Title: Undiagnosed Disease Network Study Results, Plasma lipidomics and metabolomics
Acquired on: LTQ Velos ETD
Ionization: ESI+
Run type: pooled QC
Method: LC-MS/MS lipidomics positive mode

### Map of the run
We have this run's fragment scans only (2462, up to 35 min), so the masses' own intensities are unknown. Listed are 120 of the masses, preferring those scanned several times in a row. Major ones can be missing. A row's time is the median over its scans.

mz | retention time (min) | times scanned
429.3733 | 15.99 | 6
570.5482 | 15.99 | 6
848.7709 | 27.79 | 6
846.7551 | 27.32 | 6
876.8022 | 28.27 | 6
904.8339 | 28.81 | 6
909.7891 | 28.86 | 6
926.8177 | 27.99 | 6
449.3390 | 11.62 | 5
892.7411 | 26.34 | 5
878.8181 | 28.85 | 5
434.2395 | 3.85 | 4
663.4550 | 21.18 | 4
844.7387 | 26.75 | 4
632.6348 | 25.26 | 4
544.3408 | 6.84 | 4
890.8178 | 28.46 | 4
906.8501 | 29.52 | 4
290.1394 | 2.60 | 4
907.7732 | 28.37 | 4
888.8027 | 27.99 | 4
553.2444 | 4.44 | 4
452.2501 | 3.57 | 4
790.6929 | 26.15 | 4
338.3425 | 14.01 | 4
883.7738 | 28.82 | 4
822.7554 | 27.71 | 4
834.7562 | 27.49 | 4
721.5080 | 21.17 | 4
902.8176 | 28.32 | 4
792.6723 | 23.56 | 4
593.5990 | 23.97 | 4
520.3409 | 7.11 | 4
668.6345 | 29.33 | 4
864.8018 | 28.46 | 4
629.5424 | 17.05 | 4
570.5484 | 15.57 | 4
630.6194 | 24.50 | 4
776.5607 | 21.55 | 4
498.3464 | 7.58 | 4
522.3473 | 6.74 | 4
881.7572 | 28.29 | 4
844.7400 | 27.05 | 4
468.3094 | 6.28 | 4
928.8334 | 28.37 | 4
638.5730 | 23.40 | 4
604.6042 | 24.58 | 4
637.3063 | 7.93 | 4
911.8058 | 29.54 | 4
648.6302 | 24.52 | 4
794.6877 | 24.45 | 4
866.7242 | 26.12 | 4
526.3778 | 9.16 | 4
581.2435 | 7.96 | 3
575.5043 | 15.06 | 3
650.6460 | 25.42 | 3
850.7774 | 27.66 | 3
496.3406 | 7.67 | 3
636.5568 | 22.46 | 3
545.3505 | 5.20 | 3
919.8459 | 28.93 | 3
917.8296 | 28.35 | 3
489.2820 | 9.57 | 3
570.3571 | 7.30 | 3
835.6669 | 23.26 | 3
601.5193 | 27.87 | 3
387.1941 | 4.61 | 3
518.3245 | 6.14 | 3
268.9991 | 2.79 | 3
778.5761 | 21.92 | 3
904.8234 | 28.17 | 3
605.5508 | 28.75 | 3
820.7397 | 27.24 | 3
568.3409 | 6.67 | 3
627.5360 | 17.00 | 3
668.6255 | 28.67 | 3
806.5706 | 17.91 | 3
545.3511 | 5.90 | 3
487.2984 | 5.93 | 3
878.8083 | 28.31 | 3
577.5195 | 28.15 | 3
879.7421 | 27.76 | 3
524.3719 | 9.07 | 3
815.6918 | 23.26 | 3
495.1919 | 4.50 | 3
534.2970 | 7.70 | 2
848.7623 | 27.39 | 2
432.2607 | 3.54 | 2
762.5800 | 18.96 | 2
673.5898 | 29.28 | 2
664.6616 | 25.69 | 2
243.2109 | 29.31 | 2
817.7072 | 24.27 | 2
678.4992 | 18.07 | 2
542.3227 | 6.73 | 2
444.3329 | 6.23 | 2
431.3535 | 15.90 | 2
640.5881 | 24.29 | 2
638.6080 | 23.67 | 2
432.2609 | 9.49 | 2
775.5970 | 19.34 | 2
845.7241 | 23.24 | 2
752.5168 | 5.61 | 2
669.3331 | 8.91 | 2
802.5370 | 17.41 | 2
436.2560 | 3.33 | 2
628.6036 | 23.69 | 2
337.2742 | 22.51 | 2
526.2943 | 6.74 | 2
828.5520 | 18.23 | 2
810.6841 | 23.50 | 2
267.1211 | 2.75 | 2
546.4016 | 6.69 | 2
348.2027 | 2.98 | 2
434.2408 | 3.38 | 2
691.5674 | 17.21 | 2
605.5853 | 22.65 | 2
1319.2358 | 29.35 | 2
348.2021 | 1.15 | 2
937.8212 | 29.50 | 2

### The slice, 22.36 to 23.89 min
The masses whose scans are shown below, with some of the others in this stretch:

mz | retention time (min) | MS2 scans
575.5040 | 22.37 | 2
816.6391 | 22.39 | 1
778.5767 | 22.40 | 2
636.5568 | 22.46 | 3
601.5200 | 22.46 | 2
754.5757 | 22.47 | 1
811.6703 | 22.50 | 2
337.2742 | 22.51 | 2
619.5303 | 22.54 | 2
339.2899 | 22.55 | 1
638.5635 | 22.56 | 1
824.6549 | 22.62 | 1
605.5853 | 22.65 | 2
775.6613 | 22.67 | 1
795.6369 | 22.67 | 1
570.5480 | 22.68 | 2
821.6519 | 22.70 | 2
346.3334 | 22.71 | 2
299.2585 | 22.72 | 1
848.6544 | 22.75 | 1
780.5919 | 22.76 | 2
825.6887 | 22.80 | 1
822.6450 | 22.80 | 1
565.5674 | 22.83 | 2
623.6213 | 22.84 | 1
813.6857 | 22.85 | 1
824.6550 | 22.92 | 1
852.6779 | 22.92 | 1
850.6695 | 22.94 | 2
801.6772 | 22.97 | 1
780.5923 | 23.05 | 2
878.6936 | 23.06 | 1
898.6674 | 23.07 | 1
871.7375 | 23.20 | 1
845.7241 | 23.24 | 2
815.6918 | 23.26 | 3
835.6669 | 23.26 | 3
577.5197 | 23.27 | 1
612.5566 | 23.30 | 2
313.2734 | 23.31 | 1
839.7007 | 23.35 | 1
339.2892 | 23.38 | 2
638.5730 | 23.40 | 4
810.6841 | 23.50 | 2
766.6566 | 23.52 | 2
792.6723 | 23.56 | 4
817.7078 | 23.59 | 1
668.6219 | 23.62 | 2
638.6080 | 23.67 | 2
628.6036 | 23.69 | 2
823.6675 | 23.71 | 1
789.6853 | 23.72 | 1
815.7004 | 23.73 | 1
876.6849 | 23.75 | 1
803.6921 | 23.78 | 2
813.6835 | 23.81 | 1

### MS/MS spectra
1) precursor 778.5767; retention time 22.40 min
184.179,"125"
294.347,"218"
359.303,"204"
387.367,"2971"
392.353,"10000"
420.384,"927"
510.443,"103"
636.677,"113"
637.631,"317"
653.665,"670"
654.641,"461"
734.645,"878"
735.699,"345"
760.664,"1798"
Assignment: Composition C45H81NO7P+; not identified further. Class: Glycerophospholipids. A better scan would help confirm this.
Peak assignments: 392.353 C25H46NO2+; 420.384 C27H50NO2+

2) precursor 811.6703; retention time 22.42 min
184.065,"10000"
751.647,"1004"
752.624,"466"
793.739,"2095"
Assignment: Likely formula C47H91N2O6P ([M+H]+, ion C47H92N2O6P+). A better scan would help confirm this.
Peak assignments: 751.647 C45H88N2O4P+ (loss of C2H4O2)

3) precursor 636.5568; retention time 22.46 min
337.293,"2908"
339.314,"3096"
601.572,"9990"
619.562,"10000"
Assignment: Reads as inorganic or metal-containing ion.

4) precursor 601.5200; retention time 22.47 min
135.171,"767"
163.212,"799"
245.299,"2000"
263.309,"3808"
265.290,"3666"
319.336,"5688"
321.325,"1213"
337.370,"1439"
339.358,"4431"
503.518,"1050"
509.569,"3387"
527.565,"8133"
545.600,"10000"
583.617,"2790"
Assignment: Best ion formula, uncertain: C39H69O4+. A better scan would help confirm this.

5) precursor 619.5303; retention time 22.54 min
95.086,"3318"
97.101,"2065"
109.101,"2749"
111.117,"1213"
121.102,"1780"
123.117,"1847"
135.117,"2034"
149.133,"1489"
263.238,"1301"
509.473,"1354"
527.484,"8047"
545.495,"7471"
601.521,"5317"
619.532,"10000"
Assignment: Likely formula C39H70O5 ([M+H]+, ion C39H71O5+).
Peak assignments: 95.086 C7H11+; 97.101 C7H13+; 109.101 C8H13+; 111.117 C8H15+; 121.102 C9H13+; 123.117 C9H15+; 135.117 C10H15+; 149.133 C11H17+; 263.238 C18H31O+; 509.473 C36H61O+; 527.484 C36H63O2+ (loss of C3H8O3); 545.495 C36H65O3+ (loss of C3H6O2); 601.521 C39H69O4+ (loss of H2O); 619.532 C39H71O5+ (precursor)

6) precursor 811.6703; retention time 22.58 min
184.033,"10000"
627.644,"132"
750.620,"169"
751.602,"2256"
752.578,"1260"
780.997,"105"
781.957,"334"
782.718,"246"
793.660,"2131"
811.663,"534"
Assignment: Composition C47H92N2O6P+; not identified further. A better scan would help confirm this.

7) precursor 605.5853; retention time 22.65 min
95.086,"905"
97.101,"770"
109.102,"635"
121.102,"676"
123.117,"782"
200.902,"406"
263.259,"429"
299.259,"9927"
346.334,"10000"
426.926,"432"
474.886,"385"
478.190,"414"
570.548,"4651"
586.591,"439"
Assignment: Precursor loses H2O + NH3 to 570.548. Fragments with one fitting formula: 123.117 C9H15+, 109.102 C8H13+, 97.101 C7H13+, 95.086 C7H11+.

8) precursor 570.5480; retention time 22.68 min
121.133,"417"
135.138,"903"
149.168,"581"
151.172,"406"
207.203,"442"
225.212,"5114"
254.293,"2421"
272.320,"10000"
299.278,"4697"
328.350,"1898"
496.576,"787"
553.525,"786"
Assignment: Best ion formula, uncertain: C35H72NO4+. A better scan would help confirm this.

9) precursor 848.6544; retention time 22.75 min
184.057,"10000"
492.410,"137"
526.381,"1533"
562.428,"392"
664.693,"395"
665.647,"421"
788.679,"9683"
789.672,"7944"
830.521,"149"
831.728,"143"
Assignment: Best ion formula, uncertain: C50H91NO7P+. A better scan would help confirm this.

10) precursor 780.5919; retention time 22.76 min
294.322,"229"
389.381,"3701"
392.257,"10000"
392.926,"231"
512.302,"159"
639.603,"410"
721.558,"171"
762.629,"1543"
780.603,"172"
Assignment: Best ion formula, uncertain: C45H83NO7P+.
Peak assignments: 392.257 C19H39NO5P+

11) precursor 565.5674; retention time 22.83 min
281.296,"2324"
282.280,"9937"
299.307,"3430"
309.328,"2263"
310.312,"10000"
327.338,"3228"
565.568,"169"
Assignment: [M+H]+ of C36H72N2O2; probably N-[2-(hexadecanoylamino)ethyl]octadecanamide, CCCCCCCCCCCCCCCCCC(=O)NCCNC(=O)CCCCCCCCCCCCCCC or a near isomer. Class: Fatty Acyls.
Peak assignments: 281.296 C18H37N2+; 282.280 C18H36NO+; 299.307 C18H39N2O+; 309.328 C20H41N2+; 310.312 C20H40NO+; 327.338 C20H43N2O+; 565.568 C36H73N2O2+ (precursor)

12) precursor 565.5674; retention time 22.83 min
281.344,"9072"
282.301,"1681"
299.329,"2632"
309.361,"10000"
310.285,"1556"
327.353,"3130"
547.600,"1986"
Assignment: Composition C36H73N2O2+; not identified further. A better scan would help confirm this. Some main peaks are unassigned, so the spectrum may be mixed.

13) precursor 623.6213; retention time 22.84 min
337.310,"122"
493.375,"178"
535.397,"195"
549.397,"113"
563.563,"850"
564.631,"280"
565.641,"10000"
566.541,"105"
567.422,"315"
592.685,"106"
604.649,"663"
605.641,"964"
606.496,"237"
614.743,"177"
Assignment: Reads as inorganic or metal-containing ion. A better scan would help confirm this.

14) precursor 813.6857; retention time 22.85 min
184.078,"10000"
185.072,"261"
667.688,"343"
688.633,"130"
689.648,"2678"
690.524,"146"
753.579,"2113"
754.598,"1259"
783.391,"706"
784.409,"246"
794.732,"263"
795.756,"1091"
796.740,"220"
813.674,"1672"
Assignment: Composition C47H94N2O6P+; not identified further.

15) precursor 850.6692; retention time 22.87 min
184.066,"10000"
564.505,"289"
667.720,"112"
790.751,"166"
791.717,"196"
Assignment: A weak lead: PC 42:3, C50H94NO8P, [M+H-H2O]+.

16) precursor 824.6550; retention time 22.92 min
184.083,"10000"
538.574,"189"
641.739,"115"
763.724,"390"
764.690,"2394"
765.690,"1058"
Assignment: Best ion formula, uncertain: C48H91NO7P+. A better scan would help confirm this.

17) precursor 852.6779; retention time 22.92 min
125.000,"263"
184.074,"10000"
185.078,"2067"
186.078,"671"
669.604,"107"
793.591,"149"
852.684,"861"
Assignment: Likely the lipid PC O-42:5 (C50H92NO7P, [M+H]+). The selected precursor is its M+2 isotope peak.

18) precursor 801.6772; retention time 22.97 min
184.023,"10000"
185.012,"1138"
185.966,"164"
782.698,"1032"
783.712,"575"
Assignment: Best ion formula, uncertain: C46H92N2O6P+. The selected precursor is its M+2 isotope peak.

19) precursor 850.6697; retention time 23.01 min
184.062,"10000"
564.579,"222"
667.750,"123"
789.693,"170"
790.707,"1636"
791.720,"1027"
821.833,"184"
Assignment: Best ion formula, uncertain: C50H93NO7P+. A better scan would help confirm this.

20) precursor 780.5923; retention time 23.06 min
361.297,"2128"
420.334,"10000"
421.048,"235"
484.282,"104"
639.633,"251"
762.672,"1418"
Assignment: Best ion formula, uncertain: C45H83NO7P+.

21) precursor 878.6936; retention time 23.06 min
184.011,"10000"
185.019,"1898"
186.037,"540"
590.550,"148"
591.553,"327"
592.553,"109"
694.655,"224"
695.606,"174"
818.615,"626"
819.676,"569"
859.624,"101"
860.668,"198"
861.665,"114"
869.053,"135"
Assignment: Best ion formula, uncertain: C52H95NO7P+. The selected precursor is its M+2 isotope peak.

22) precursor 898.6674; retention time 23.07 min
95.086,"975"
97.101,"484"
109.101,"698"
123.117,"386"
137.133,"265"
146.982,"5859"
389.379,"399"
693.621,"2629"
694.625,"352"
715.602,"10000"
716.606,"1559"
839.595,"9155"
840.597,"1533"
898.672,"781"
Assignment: A weak lead: PC O-44:6, C52H94NO7P, [M+Na]+.
Peak assignments: 95.086 C7H11+; 97.101 C7H13+; 109.101 C8H13+; 146.982 C2H5NaO4P+; 693.621 C47H81O3+; 839.595 C49H85NaO7P+ (loss of C3H9N); 898.672 C52H94NNaO7P+ (precursor)

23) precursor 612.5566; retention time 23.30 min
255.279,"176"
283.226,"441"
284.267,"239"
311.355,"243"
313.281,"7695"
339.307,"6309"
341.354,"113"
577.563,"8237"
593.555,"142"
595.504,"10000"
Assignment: Best ion formula, uncertain: C37H74NO5+. A better scan would help confirm this. Some main peaks are unassigned, so the spectrum may be mixed.

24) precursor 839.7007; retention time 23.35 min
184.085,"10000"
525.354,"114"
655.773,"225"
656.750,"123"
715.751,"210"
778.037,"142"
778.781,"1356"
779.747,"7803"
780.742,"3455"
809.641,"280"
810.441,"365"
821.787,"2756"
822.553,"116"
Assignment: Composition C49H96N2O6P+; not identified further. A better scan would help confirm this. Some main peaks are unassigned, so the spectrum may be mixed.

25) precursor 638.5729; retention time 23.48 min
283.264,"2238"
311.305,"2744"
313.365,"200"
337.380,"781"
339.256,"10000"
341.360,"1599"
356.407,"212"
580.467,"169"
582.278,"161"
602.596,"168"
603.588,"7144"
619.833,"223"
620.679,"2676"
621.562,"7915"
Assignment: Composition C39H76NO5+; not identified further. A better scan would help confirm this. Some main peaks are unassigned, so the spectrum may be mixed.

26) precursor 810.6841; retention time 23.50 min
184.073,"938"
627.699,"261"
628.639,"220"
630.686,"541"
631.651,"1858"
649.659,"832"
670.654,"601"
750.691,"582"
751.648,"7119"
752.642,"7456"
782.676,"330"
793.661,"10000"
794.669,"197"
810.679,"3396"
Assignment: Composition C48H92NO8+; not identified further. Class: Sphingolipids. A better scan would help confirm this.
Peak assignments: 670.654 C45H84NO2+ (loss of C3H8O6); 751.648 C46H87O7+ (loss of C2H5NO); 752.642 C45H86NO7+ (loss of C3H6O); 810.679 C48H92NO8+ (precursor)

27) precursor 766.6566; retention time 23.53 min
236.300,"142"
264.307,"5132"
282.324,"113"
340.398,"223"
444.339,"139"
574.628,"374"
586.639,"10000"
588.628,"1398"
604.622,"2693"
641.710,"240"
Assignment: Composition C46H88NO7+; not identified further. A better scan would help confirm this.

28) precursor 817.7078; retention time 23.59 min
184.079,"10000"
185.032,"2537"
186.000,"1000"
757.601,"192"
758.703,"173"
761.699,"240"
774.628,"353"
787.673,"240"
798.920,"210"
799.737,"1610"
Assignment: Best ion formula, uncertain: C47H96N2O6P+. The selected precursor is its M+2 isotope peak.

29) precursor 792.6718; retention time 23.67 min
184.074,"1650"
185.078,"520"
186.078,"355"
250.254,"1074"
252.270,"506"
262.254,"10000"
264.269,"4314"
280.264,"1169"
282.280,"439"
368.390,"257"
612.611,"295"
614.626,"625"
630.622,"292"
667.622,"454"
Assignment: A weak lead: HexCer 42:2;O2, C48H91NO8, [M+H-H2O]+.
Peak assignments: 250.254 C17H32N+; 252.270 C17H34N+; 262.254 C18H32N+; 264.269 C18H34N+; 280.264 C18H34NO+; 282.280 C18H36NO+; 614.626 C42H80NO+ (loss of C6H10O6)

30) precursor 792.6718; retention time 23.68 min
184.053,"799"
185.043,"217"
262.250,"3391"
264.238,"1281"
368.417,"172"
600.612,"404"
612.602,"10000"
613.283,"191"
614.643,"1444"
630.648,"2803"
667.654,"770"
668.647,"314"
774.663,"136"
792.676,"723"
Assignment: Composition C48H90NO7+; not identified further. A better scan would help confirm this.

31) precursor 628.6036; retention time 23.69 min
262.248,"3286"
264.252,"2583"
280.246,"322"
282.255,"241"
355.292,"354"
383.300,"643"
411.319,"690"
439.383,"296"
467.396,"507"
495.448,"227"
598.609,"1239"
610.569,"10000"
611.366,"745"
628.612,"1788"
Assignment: Likely the lipid Cer 42:3;O2 (C42H79NO3, [M+H-H2O]+). A better scan would help confirm this.
Peak assignments: 610.569 C42H74O2+•

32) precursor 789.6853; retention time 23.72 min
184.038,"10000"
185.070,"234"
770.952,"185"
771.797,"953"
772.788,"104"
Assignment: A weak lead: SM 40:0;O2, C45H93N2O6P, [M+H]+. A better scan would help confirm this.
Peak assignments: 184.038 C4H11NO5P+

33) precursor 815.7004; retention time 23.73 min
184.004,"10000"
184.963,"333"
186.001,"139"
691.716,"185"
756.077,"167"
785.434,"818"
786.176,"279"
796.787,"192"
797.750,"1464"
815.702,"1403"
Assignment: Best ion formula, uncertain: C47H96N2O6P+.

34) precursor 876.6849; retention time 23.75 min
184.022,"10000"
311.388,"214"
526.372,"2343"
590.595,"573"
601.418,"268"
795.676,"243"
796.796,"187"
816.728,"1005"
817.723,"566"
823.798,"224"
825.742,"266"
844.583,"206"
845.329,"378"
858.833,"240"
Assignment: Best ion formula, uncertain: C52H95NO7P+. A better scan would help confirm this.

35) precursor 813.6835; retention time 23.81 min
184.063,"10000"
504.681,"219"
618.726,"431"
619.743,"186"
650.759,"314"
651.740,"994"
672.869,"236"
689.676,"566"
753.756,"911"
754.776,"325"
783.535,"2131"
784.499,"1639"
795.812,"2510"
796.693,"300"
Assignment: Composition C47H94N2O6P+; not identified further. A better scan would help confirm this.

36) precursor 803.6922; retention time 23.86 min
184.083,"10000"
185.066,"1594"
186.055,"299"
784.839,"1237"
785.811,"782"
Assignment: Best ion formula, uncertain: C46H94N2O6P+. The selected precursor is its M+2 isotope peak.

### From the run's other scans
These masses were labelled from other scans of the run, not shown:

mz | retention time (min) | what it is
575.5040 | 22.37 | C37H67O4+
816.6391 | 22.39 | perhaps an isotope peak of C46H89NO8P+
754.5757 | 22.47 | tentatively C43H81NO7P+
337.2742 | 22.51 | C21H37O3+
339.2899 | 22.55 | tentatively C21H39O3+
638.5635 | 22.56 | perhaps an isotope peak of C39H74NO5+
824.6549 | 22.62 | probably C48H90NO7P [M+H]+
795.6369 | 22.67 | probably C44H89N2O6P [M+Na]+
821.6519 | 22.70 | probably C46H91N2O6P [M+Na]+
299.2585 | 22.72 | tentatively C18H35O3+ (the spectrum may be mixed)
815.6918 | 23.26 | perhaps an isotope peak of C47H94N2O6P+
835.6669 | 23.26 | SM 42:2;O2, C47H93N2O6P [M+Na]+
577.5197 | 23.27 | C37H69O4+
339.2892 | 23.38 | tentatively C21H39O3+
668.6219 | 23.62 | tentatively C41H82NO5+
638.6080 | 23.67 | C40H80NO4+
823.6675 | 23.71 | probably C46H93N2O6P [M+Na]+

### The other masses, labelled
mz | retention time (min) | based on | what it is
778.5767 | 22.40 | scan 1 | probably C45H81NO7P+
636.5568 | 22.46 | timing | probably [M+NH4]+ of the molecule that gives 619.5303 (C39H70O5)
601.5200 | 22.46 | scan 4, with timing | probably [M+H-H2O]+ of the molecule that gives 619.5303 (C39H70O5)
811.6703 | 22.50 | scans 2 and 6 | probably C47H91N2O6P [M+H]+
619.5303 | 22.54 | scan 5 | probably C39H70O5 [M+H]+
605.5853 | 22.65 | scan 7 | not assigned
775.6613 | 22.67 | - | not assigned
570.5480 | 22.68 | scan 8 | tentatively C35H72NO4+
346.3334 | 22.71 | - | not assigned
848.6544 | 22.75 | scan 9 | tentatively C50H91NO7P+
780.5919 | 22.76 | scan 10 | tentatively C45H83NO7P+
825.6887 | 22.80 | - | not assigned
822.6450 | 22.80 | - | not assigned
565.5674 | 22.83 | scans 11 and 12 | likely N-[2-(hexadecanoylamino)ethyl]octadecanamide or an isomer, C36H72N2O2 [M+H]+, usually a lab contaminant
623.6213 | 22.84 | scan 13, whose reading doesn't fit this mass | not assigned
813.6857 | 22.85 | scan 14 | probably C47H94N2O6P+
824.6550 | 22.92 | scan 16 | tentatively C48H91NO7P+
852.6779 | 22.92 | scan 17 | perhaps an isotope peak of C50H93NO7P+
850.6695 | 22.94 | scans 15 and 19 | tentatively PC 42:3, C50H94NO8P [M+H-H2O]+
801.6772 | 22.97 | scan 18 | perhaps an isotope peak of C46H92N2O6P+
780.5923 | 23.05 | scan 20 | tentatively C45H83NO7P+
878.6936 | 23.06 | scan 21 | perhaps an isotope peak of C52H95NO7P+
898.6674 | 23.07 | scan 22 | tentatively PC O-44:6, C52H94NO7P [M+Na]+
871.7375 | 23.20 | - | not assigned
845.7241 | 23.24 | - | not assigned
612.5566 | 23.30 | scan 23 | tentatively C37H74NO5+ (the spectrum may be mixed)
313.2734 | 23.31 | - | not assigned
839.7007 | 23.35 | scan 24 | probably C49H96N2O6P+ (the spectrum may be mixed)
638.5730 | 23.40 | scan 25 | probably C39H76NO5+ (the spectrum may be mixed)
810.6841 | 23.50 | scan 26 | probably C48H92NO8+
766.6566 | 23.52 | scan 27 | probably C46H88NO7+
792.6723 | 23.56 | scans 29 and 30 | tentatively HexCer 42:2;O2, C48H91NO8 [M+H-H2O]+
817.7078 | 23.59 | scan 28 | perhaps an isotope peak of C47H96N2O6P+
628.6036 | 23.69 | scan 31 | likely Cer 42:3;O2, C42H79NO3 [M+H-H2O]+
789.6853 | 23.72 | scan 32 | tentatively SM 40:0;O2, C45H93N2O6P [M+H]+
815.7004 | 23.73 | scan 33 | tentatively C47H96N2O6P+
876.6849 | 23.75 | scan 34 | tentatively C52H95NO7P+
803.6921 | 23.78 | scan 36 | perhaps an isotope peak of C46H94N2O6P+
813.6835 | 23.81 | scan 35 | probably C47H94N2O6P+

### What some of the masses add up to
- At 22.54 min, 3 masses probably come from one molecule, C39H70O5: 619.5303 [M+H]+, 636.5568 [M+NH4]+ and 601.5200 [M+H-H2O]+.